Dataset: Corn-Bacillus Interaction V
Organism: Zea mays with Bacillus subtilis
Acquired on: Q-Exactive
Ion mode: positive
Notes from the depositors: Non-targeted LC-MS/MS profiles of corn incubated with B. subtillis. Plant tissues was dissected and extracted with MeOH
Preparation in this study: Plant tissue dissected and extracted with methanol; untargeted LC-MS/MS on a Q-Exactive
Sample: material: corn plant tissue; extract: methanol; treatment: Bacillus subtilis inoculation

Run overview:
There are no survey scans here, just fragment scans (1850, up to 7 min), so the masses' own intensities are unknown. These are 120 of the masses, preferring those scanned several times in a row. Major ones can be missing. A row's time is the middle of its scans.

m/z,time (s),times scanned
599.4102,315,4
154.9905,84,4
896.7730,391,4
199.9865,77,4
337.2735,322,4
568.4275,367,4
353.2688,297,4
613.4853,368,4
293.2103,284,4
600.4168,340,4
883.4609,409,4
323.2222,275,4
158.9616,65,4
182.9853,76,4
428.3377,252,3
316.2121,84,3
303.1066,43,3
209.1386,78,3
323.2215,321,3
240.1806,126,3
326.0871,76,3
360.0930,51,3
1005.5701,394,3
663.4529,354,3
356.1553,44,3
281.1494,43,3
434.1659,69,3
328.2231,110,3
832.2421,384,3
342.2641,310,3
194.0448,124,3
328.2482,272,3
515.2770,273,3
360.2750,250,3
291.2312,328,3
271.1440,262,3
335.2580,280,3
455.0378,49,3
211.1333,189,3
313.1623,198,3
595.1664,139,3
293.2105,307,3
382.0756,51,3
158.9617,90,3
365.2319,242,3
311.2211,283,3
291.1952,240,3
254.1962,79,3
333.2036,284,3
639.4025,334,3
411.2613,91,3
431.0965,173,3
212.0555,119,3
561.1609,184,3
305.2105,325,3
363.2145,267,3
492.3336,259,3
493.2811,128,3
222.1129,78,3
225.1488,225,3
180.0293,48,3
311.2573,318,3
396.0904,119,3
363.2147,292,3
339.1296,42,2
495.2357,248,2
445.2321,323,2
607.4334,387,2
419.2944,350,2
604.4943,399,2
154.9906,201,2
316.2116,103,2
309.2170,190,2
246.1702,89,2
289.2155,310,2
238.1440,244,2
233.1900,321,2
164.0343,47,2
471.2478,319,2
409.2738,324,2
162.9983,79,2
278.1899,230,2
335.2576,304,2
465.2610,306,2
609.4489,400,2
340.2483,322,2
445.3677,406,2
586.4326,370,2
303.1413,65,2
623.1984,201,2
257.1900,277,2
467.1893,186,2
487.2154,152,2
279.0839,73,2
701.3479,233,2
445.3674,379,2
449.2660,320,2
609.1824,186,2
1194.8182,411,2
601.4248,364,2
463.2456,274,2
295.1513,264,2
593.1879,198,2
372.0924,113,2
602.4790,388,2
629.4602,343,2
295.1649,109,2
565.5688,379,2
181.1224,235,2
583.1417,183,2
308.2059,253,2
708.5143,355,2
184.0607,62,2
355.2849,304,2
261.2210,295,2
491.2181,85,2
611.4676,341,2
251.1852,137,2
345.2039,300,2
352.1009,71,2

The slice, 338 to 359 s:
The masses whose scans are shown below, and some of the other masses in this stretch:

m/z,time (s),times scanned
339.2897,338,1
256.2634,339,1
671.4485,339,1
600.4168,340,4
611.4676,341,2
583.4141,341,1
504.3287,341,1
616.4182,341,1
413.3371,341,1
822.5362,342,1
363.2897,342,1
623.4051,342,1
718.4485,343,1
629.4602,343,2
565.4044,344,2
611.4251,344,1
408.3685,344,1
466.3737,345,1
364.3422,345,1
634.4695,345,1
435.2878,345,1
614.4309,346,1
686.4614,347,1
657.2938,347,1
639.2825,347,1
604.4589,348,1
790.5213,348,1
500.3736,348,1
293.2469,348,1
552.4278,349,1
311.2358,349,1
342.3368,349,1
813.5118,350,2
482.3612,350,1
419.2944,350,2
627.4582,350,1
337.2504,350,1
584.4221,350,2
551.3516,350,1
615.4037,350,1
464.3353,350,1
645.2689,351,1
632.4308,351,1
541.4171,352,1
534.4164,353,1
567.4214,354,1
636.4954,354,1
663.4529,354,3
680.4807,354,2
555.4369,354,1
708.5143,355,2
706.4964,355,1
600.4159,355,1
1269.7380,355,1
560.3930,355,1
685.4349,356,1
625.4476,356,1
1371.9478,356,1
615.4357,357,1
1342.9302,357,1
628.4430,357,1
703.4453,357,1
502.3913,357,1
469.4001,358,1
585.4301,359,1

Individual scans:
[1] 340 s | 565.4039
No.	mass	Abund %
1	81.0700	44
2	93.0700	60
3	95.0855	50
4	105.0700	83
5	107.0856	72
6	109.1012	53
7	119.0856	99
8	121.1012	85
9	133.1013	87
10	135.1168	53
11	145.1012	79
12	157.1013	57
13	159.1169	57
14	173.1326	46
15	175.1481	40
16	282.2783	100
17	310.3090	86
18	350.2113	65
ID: Likely formula C40H52O2 ([M+H]+, ion C40H53O2+).
Possible structures for C40H52O2 [M+H]+ (probability): 15% Alloxanthin, CC(C#CC1=C(C)CC(O)CC1(C)C)=CC=CC(C)=CC=CC=C(C)C=CC=C(C)C#CC1=C(C)CC(O)CC1(C)C; 85% none of these
Fragment ions: 175.1481 = C13H19+; 173.1326 = C13H17+; 159.1169 = C12H15+; 157.1013 = C12H13+; 145.1012 = C11H13+; 135.1168 = C10H15+; 133.1013 = C10H13+; 121.1012 = C9H13+; 119.0856 = C9H11+; 109.1012 = C8H13+; 107.0856 = C8H11+; 105.0700 = C8H9+; 95.0855 = C7H11+; 93.0700 = C7H9+; 81.0700 = C6H9+

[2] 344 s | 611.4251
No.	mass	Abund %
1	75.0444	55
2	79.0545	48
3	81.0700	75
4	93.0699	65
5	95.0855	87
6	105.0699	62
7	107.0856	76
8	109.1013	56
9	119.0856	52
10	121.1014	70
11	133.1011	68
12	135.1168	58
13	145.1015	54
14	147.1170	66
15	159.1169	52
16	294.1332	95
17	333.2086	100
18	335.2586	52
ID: Small ions: 159.1169 C12H15+, 147.1170 C11H15+, 145.1015 C11H13+, 135.1168 C10H15+, 133.1011 C10H13+, 121.1014 C9H13+, 119.0856 C9H11+, 109.1013 C8H13+, 107.0856 C8H11+, 105.0699 C8H9+, 95.0855 C7H11+, 93.0699 C7H9+, 81.0700 C6H9+, 79.0545 C6H7+, 75.0444 C3H7O2+.

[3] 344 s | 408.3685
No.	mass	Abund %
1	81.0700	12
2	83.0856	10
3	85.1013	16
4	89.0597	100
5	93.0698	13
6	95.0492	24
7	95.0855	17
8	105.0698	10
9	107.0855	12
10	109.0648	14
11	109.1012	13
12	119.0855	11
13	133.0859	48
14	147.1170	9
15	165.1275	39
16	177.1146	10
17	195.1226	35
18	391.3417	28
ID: Ion formula probably C22H50NO5+.
Possible structures for C22H46O5 [M+NH4]+ (probability): 21% 2-[2-[2-(2-tetradecoxyethoxy)ethoxy]ethoxy]ethanol, CCCCCCCCCCCCCCOCCOCCOCCOCCO; 79% none of these
Fragment ions: 391.3417 = C22H47O5+ (loss of NH3); 195.1226 = C8H19O5+; 165.1275 = C11H17O+; 147.1170 = C11H15+; 119.0855 = C9H11+; 109.1012 = C8H13+; 109.0648 = C7H9O+; 107.0855 = C8H11+; 105.0698 = C8H9+; 95.0855 = C7H11+; 95.0492 = C6H7O+; 93.0698 = C7H9+; 85.1013 = C6H13+; 83.0856 = C6H11+; 81.0700 = C6H9+

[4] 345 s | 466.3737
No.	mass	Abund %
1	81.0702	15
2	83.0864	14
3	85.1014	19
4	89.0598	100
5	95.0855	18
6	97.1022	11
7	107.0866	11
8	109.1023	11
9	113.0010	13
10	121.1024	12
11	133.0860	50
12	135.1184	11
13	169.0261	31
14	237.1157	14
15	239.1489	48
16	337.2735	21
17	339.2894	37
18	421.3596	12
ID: Likely formula C24H48O7 ([M+NH4]+, ion C24H52NO7+).
Fragment ions: 339.2894 = C21H39O3+; 337.2735 = C21H37O3+; 239.1489 = C10H23O6+; 97.1022 = C7H13+; 95.0855 = C7H11+; 85.1014 = C6H13+; 83.0864 = C6H11+; 81.0702 = C6H9+

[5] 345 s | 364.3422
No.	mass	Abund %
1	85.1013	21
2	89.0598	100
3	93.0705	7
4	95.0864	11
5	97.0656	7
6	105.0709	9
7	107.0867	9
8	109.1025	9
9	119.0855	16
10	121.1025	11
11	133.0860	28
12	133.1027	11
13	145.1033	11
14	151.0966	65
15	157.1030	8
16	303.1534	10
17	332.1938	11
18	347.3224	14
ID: Likely formula C20H42O4 ([M+NH4]+, ion C20H46NO4+). Likely class: Organooxygen compounds.
Possible structures for C20H42O4 [M+NH4]+ (probability): 38% 2-[2-(2-tetradecoxyethoxy)ethoxy]ethanol, CCCCCCCCCCCCCCOCCOCCOCCO; 62% none of these
Fragment ions: 151.0966 = C6H15O4+; 119.0855 = C9H11+; 97.0656 = C6H9O+; 95.0864 = C7H11+; 93.0705 = C7H9+; 85.1013 = C6H13+

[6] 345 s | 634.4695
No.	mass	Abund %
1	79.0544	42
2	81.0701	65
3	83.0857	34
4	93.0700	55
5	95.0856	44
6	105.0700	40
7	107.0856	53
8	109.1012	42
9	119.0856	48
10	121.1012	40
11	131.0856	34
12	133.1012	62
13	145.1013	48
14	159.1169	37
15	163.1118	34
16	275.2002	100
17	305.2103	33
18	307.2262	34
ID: Ion formula probably C37H64NO7+.
Fragment ions: 307.2262 = C19H31O3+; 305.2103 = C19H29O3+; 275.2002 = C18H27O2+; 163.1118 = C11H15O+; 159.1169 = C12H15+; 145.1013 = C11H13+; 133.1012 = C10H13+; 131.0856 = C10H11+; 121.1012 = C9H13+; 119.0856 = C9H11+; 109.1012 = C8H13+; 107.0856 = C8H11+; 105.0700 = C8H9+; 95.0856 = C7H11+; 93.0700 = C7H9+; 83.0857 = C6H11+; 81.0701 = C6H9+; 79.0544 = C6H7+

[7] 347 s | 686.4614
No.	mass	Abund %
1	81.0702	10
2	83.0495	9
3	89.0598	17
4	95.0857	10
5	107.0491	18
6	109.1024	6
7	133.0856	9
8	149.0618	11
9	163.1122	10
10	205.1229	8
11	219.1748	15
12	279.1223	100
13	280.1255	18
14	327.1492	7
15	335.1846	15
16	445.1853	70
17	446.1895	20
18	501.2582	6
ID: Ion formula probably C40H64NO8+.
Possible structures for C40H60O8 [M+NH4]+ (probability): 15% CC(C)(C)c1cc(CCC(=O)OCC2(COC(=O)CCc3cc(C(C)(C)C)c(O)c(C(C)(C)C)c3)COCOC2)cc(C(C)(C)C)c1O (in silico); 85% none of these
Fragment ions: 445.1853 = C24H29O8+; 335.1846 = C19H27O5+; 279.1223 = C15H19O5+; 219.1748 = C15H23O+; 205.1229 = C13H17O2+; 163.1122 = C11H15O+; 107.0491 = C7H7O+; 95.0857 = C7H11+; 83.0495 = C5H7O+; 81.0702 = C6H9+

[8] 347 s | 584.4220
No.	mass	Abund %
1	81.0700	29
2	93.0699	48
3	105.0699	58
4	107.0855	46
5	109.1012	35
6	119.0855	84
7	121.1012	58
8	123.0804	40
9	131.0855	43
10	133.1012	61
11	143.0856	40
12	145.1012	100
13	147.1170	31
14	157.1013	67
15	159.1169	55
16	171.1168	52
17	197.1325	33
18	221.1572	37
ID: Small ions: 171.1168 C13H15+, 159.1169 C12H15+, 157.1013 C12H13+, 147.1170 C11H15+, 145.1012 C11H13+, 143.0856 C11H11+, 133.1012 C10H13+, 131.0855 C10H11+, 121.1012 C9H13+, 119.0855 C9H11+, 109.1012 C8H13+, 107.0855 C8H11+, 105.0699 C8H9+, 93.0699 C7H9+, 81.0700 C6H9+.

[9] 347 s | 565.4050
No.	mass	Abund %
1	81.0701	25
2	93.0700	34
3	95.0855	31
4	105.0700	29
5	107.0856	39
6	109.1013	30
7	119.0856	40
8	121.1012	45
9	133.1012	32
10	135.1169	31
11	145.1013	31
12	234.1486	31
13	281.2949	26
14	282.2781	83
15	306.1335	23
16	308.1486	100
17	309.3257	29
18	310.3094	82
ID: Likely formula C40H52O2 ([M+H]+, ion C40H53O2+). Some main peaks are unassigned, so the spectrum may be mixed.

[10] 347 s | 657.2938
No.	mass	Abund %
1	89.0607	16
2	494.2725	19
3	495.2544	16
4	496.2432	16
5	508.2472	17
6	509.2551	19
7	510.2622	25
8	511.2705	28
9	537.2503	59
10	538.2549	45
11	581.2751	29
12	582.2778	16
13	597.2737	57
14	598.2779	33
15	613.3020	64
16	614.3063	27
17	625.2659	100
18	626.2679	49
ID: Losses from the precursor: CH4O to 625.2659, CO2 to 613.3020, C2H4O2 to 597.2737.

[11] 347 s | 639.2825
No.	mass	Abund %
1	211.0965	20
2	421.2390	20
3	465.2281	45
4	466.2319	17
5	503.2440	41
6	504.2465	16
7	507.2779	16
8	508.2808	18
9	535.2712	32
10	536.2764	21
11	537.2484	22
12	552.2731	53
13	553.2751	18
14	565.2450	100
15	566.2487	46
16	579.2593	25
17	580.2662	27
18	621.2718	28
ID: Ion formula probably C36H39N4O7+.
Fragment ions: 621.2718 = C36H37N4O6+ (loss of H2O); 579.2593 = C34H35N4O5+ (loss of C2H4O2); 565.2450 = C33H33N4O5+ (loss of C3H6O2); 537.2484 = C32H33N4O4+ (loss of C4H6O3); 508.2808 = C32H36N4O2+•; 507.2779 = C32H35N4O2+ (loss of C4H4O5); 211.0965 = C11H15O4+

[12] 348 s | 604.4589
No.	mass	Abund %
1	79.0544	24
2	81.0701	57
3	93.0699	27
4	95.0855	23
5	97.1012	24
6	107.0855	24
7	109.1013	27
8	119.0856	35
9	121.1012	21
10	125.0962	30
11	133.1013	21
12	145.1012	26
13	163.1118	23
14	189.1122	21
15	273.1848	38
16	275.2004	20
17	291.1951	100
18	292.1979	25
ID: Tentative formulas, best first: C36H62NO6+ 0.46. Small ions: 145.1012 C11H13+, 133.1013 C10H13+, 121.1012 C9H13+, 119.0856 C9H11+, 109.1013 C8H13+, 107.0855 C8H11+, 97.1012 C7H13+, 95.0855 C7H11+, 93.0699 C7H9+, 81.0701 C6H9+, 79.0544 C6H7+.

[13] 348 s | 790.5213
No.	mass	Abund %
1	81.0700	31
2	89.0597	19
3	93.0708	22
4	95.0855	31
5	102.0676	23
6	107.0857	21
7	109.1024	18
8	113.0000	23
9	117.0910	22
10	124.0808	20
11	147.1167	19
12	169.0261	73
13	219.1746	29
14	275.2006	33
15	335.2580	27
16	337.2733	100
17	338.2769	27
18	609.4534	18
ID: Small ions: 147.1167 C11H15+, 107.0857 C8H11+, 95.0855 C7H11+, 93.0708 C7H9+, 89.0597 C4H9O2+, 81.0700 C6H9+.

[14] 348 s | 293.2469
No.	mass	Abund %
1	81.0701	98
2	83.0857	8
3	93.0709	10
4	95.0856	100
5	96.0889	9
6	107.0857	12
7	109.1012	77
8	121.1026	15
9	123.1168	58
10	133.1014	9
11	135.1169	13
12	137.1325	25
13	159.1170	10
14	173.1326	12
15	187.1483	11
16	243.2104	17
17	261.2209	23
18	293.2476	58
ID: A weak lead: FA 18:3 methyl ester, C19H32O2, [M+H]+.
Fragment ions: 293.2476 = precursor; 261.2209 = C18H29O+ (loss of CH4O); 243.2104 = C18H27+; 159.1170 = C12H15+; 137.1325 = C10H17+ (loss of C9H16O2); 135.1169 = C10H15+ (loss of C9H18O2); 133.1014 = C10H13+ (loss of C9H20O2); 123.1168 = C9H15+ (loss of C10H18O2); 109.1012 = C8H13+ (loss of C11H20O2); 107.0857 = C8H11+ (loss of C11H22O2); 95.0856 = C7H11+ (loss of C12H22O2); 93.0709 = C7H9+; 83.0857 = C6H11+; 81.0701 = C6H9+

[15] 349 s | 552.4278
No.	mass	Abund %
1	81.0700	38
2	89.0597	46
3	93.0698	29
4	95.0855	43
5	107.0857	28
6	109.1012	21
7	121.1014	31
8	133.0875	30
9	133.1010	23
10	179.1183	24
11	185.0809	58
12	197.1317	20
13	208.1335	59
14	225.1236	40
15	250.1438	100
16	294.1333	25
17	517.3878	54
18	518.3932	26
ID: Small ions: 133.1010 C10H13+, 121.1014 C9H13+, 109.1012 C8H13+, 107.0857 C8H11+, 95.0855 C7H11+, 93.0698 C7H9+, 89.0597 C4H9O2+, 81.0700 C6H9+.

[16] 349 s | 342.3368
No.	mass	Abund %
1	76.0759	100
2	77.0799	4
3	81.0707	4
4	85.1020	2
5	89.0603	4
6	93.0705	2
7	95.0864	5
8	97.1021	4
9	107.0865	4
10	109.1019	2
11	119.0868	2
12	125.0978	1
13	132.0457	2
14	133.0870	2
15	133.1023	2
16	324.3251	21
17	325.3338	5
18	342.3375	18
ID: [M+H]+ of C21H43NO2; a weak lead is N-(2-hydroxypropyl)octadecanamide, CCCCCCCCCCCCCCCCCC(=O)NCC(C)O or something close to it. Likely class: Fatty Acyls.
Fragment ions: 342.3375 = precursor; 324.3251 = C21H42NO+ (loss of H2O); 97.1021 = C7H13+; 95.0864 = C7H11+; 76.0759 = C3H10NO+

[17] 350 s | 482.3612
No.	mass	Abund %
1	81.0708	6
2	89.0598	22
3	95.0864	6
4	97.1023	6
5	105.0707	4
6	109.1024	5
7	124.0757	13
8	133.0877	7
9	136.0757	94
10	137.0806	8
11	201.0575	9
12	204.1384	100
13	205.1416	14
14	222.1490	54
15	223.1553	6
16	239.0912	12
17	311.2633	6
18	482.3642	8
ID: Ion formula probably C31H48NO3+. This ion alone may not settle the call.
Fragment ions: 482.3642 = precursor; 222.1490 = C13H20NO2+; 204.1384 = C13H18NO+; 136.0757 = C8H10NO+; 124.0757 = C7H10NO+; 105.0707 = C8H9+; 95.0864 = C7H11+; 81.0708 = C6H9+

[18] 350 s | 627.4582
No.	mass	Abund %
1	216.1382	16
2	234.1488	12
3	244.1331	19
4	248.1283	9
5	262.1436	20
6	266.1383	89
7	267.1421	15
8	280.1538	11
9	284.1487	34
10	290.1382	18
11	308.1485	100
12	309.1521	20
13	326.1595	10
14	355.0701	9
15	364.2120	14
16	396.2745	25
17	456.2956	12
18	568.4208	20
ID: Ion formula probably C34H63N2O8+.
Fragment ions: 568.4208 = C32H58NO7+ (loss of C2H5NO); 456.2956 = C24H42NO7+ (loss of C10H21NO); 396.2745 = C22H38NO5+; 326.1595 = C16H24NO6+; 308.1485 = C16H22NO5+; 290.1382 = C16H20NO4+; 284.1487 = C14H22NO5+; 280.1538 = C15H22NO4+; 266.1383 = C14H20NO4+; 262.1436 = C15H20NO3+; 248.1283 = C14H18NO3+; 244.1331 = C15H18NO2+; 234.1488 = C14H20NO2+; 216.1382 = C14H18NO+

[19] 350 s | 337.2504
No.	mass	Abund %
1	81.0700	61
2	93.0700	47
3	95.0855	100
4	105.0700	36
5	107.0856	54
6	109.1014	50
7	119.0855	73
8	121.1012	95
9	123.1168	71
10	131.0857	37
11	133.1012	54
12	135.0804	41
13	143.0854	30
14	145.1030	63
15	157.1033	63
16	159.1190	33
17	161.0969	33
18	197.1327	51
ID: Ion formula probably C24H33O+.
Fragment ions: 197.1327 = C15H17+ (loss of C9H16O); 161.0969 = C11H13O+ (loss of C13H20); 143.0854 = C11H11+ (loss of C13H22O); 135.0804 = C9H11O+; 133.1012 = C10H13+; 131.0857 = C10H11+; 123.1168 = C9H15+; 121.1012 = C9H13+; 119.0855 = C9H11+; 109.1014 = C8H13+; 107.0856 = C8H11+; 105.0700 = C8H9+; 95.0855 = C7H11+; 93.0700 = C7H9+; 81.0700 = C6H9+

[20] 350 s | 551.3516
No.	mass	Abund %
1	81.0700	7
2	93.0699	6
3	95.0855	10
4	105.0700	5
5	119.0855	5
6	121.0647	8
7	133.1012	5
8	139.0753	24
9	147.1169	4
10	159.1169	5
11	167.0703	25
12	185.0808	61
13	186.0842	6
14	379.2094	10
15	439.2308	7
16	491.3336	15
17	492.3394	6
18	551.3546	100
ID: Small ions: 159.1169 C12H15+, 147.1169 C11H15+, 133.1012 C10H13+, 119.0855 C9H11+, 105.0700 C8H9+, 95.0855 C7H11+, 93.0699 C7H9+, 81.0700 C6H9+.

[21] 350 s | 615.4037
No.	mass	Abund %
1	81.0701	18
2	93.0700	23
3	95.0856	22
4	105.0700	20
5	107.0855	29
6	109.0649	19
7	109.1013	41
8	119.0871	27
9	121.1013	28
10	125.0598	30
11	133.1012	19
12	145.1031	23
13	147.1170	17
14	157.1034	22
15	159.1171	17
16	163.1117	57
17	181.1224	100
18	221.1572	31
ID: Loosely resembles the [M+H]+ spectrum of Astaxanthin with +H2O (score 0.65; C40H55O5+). Small ions: 159.1171 C12H15+, 147.1170 C11H15+, 133.1012 C10H13+, 121.1013 C9H13+, 109.1013 C8H13+, 109.0649 C7H9O+, 107.0855 C8H11+, 105.0700 C8H9+, 95.0856 C7H11+, 93.0700 C7H9+, 81.0701 C6H9+.

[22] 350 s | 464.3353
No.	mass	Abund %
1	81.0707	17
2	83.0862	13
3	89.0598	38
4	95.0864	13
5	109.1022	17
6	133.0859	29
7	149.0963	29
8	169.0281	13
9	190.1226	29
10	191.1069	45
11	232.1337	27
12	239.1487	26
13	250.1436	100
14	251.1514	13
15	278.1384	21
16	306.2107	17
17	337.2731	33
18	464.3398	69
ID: Ion formula probably C27H46NO5+. A better scan would help confirm this.
Fragment ions: 464.3398 = precursor; 337.2731 = C21H37O3+ (loss of C6H9NO2); 278.1384 = C15H20NO4+ (loss of C12H26O); 251.1514 = C14H21NO3+•; 250.1436 = C14H20NO3+; 232.1337 = C14H18NO2+; 191.1069 = C12H15O2+; 190.1226 = C12H16NO+; 149.0963 = C10H13O+; 95.0864 = C7H11+; 83.0862 = C6H11+; 81.0707 = C6H9+

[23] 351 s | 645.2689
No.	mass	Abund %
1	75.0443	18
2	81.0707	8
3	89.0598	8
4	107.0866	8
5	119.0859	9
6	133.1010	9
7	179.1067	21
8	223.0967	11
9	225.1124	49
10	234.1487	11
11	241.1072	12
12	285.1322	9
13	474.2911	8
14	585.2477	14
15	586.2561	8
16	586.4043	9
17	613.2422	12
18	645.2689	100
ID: Likely formula C36H38N4O6 ([M+Na]+, ion C36H38N4NaO6+). Likely class: Tetrapyrroles and derivatives. This ion alone may not settle the call.
Fragment ions: 645.2689 = precursor; 613.2422 = C35H34N4NaO5+ (loss of CH4O); 585.2477 = C34H34N4NaO4+ (loss of C2H4O2); 474.2911 = C33H36N3+ (loss of C3H2NNaO6); 234.1487 = C14H20NO2+; 179.1067 = C11H15O2+; 133.1010 = C10H13+; 119.0859 = C9H11+; 81.0707 = C6H9+; 75.0443 = C3H7O2+

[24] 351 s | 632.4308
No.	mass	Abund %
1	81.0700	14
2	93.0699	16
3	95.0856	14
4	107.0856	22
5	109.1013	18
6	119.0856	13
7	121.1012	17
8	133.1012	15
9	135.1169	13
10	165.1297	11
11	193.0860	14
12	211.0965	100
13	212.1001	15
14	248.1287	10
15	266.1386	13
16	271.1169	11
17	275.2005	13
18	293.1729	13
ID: Tentative formulas, best first: C32H62N3O7S+ 0.10. Small ions: 135.1169 C10H15+, 133.1012 C10H13+, 121.1012 C9H13+, 119.0856 C9H11+, 109.1013 C8H13+, 107.0856 C8H11+, 95.0856 C7H11+, 93.0699 C7H9+, 81.0700 C6H9+.

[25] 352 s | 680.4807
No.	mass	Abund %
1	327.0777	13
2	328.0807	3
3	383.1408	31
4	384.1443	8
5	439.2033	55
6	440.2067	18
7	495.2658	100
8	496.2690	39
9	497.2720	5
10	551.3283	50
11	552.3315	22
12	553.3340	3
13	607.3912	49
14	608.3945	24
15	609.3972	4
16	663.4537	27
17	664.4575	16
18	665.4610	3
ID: [M+NH4]+ of C42H63O4P, probably Tris(2,4-di-tert-butylphenyl)phosphate, CC(C)(C)c1ccc(OP(=O)(Oc2ccc(C(C)(C)C)cc2C(C)(C)C)Oc2ccc(C(C)(C)C)cc2C(C)(C)C)c(C(C)(C)C)c1. Likely class: Organic phosphoric acids and derivatives.
Possible structures for C42H63O4P [M+NH4]+ (probability): 86% Tris(2,4-di-tert-butylphenyl)phosphate, CC(C)(C)c1ccc(OP(=O)(Oc2ccc(C(C)(C)C)cc2C(C)(C)C)Oc2ccc(C(C)(C)C)cc2C(C)(C)C)c(C(C)(C)C)c1; 14% none of these
Fragment ions: 663.4537 = C42H64O4P+ (loss of NH3); 607.3912 = C38H56O4P+ (loss of C4H11N); 551.3283 = C34H48O4P+ (loss of C8H19N); 495.2658 = C30H40O4P+ (loss of C12H27N); 439.2033 = C26H32O4P+; 383.1408 = C22H24O4P+; 327.0777 = C18H16O4P+

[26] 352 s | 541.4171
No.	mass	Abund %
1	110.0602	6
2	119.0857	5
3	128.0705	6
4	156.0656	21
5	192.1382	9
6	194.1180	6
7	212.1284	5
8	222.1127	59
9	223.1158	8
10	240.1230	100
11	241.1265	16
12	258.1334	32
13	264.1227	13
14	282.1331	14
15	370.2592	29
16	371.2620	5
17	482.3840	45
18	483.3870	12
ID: Small ions: 119.0857 C9H11+, 110.0602 C6H8NO+.

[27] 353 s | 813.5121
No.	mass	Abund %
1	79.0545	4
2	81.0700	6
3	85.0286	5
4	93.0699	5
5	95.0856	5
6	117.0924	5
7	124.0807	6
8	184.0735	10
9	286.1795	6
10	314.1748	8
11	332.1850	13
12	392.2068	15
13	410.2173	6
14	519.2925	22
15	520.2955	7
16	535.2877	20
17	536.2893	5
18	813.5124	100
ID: Small ions: 95.0856 C7H11+, 93.0699 C7H9+, 85.0286 C4H5O2+, 81.0700 C6H9+, 79.0545 C6H7+.

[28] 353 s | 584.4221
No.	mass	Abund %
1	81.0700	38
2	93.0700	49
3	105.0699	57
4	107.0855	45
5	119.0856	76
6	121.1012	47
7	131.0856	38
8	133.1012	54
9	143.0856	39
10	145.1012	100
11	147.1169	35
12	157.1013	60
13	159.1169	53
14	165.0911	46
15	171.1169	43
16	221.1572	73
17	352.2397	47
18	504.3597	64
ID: Small ions: 171.1169 C13H15+, 159.1169 C12H15+, 157.1013 C12H13+, 147.1169 C11H15+, 145.1012 C11H13+, 143.0856 C11H11+, 133.1012 C10H13+, 131.0856 C10H11+, 121.1012 C9H13+, 119.0856 C9H11+, 107.0855 C8H11+, 105.0699 C8H9+, 93.0700 C7H9+, 81.0700 C6H9+.

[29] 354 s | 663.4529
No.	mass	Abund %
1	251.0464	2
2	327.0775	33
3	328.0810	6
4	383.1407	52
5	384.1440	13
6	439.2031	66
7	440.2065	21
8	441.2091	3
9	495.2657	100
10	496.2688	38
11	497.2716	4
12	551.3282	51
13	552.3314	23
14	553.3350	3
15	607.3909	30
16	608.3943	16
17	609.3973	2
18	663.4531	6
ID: Elutes with scan 25, and the two masses fit one molecule, C42H63O4P, as [M+NH4]+ there and [M+H]+ here. Putatively Tris(2,4-di-tert-butylphenyl)phosphate (C42H63O4P, [M+H]+): CC(C)(C)c1ccc(OP(=O)(Oc2ccc(C(C)(C)C)cc2C(C)(C)C)Oc2ccc(C(C)(C)C)cc2C(C)(C)C)c(C(C)(C)C)c1.
Fragment ions: 663.4531 = precursor; 607.3909 = C38H56O4P+ (loss of C4H8); 551.3282 = C34H48O4P+ (loss of C8H16); 495.2657 = C30H40O4P+ (loss of C12H24); 439.2031 = C26H32O4P+; 383.1407 = C22H24O4P+; 327.0775 = C18H16O4P+

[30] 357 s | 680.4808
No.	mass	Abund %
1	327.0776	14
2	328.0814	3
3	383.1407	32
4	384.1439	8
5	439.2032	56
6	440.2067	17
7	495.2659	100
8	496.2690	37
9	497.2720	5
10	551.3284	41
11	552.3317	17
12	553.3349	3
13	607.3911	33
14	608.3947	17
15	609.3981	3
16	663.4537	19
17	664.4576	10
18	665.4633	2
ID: [M+NH4]+ of C42H63O4P, probably Tris(2,4-di-tert-butylphenyl)phosphate, CC(C)(C)c1ccc(OP(=O)(Oc2ccc(C(C)(C)C)cc2C(C)(C)C)Oc2ccc(C(C)(C)C)cc2C(C)(C)C)c(C(C)(C)C)c1. Likely class: Organic phosphoric acids and derivatives.
Possible structures for C42H63O4P [M+NH4]+ (probability): 78% Tris(2,4-di-tert-butylphenyl)phosphate, CC(C)(C)c1ccc(OP(=O)(Oc2ccc(C(C)(C)C)cc2C(C)(C)C)Oc2ccc(C(C)(C)C)cc2C(C)(C)C)c(C(C)(C)C)c1; 22% none of these
Fragment ions: 664.4576 = C42H65O4P+•; 663.4537 = C42H64O4P+ (loss of NH3); 607.3911 = C38H56O4P+ (loss of C4H11N); 551.3284 = C34H48O4P+ (loss of C8H19N); 495.2659 = C30H40O4P+ (loss of C12H27N); 439.2032 = C26H32O4P+; 383.1407 = C22H24O4P+; 327.0776 = C18H16O4P+

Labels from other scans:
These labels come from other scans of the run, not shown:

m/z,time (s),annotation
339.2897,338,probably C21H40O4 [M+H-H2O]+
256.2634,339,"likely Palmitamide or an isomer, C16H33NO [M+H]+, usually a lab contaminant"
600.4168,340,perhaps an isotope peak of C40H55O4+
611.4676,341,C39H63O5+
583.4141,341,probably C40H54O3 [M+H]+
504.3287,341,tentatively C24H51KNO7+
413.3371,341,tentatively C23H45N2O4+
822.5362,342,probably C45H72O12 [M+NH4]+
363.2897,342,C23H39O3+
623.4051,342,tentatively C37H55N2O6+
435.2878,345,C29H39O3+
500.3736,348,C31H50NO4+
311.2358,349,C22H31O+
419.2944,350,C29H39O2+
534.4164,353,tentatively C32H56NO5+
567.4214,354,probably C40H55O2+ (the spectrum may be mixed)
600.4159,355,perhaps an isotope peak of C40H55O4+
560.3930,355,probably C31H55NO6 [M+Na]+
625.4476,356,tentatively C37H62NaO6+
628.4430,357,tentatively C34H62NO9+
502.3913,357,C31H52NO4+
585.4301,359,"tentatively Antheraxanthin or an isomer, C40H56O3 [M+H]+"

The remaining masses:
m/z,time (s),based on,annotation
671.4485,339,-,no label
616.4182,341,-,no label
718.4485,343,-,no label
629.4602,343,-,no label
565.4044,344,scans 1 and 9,probably C40H52O2 [M+H]+
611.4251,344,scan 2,no label
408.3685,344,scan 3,tentatively C22H50NO5+
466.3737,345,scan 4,probably C24H48O7 [M+NH4]+
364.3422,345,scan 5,probably C20H42O4 [M+NH4]+
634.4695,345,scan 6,tentatively C37H64NO7+
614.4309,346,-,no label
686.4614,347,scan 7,tentatively C40H64NO8+
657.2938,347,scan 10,no label
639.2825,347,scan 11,tentatively C36H39N4O7+
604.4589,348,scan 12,no label
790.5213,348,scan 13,no label
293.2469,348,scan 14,"tentatively FA 18:3 methyl ester, C19H32O2 [M+H]+"
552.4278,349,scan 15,no label
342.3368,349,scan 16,"tentatively N-(2-hydroxypropyl)octadecanamide or an isomer, C21H43NO2 [M+H]+"
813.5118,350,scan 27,no label
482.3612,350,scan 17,tentatively C31H48NO3+
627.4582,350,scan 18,tentatively C34H63N2O8+
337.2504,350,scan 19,tentatively C24H33O+
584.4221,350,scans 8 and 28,no label
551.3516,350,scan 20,no label
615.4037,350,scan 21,no label
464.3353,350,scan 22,tentatively C27H46NO5+
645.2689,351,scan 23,probably C36H38N4O6 [M+Na]+
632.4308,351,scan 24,no label
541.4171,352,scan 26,no label
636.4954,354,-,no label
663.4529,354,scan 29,"putatively Tris(2,4-di-tert-butylphenyl)phosphate, C42H63O4P [M+H]+, usually a lab contaminant"
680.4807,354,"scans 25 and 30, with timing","probably [M+NH4]+ of the molecule that gives 663.4529 (putatively Tris(2,4-di-tert-butylphenyl)phosphate), usually a lab contaminant"
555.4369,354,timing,probably [M+NH4]+ of the molecule that gives 560.3930 (C31H55NO6)
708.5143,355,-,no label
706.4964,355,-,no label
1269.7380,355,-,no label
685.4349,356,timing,"probably [M+Na]+ of the molecule that gives 663.4529 (putatively Tris(2,4-di-tert-butylphenyl)phosphate), usually a lab contaminant"
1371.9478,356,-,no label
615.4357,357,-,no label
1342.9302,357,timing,"probably [2M+NH4]+ of the molecule that gives 663.4529 (putatively Tris(2,4-di-tert-butylphenyl)phosphate), usually a lab contaminant"
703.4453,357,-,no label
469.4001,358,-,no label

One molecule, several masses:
- At 354 s, 4 masses probably come from one molecule, putatively Tris(2,4-di-tert-butylphenyl)phosphate (C42H63O4P), usually a lab contaminant: 663.4529 [M+H]+, 685.4349 [M+Na]+, 680.4807 [M+NH4]+ and 1342.9302 [2M+NH4]+.
- At 355 s, 2 masses probably come from one molecule, C31H55NO6: 560.3930 [M+Na]+ and 555.4369 [M+NH4]+.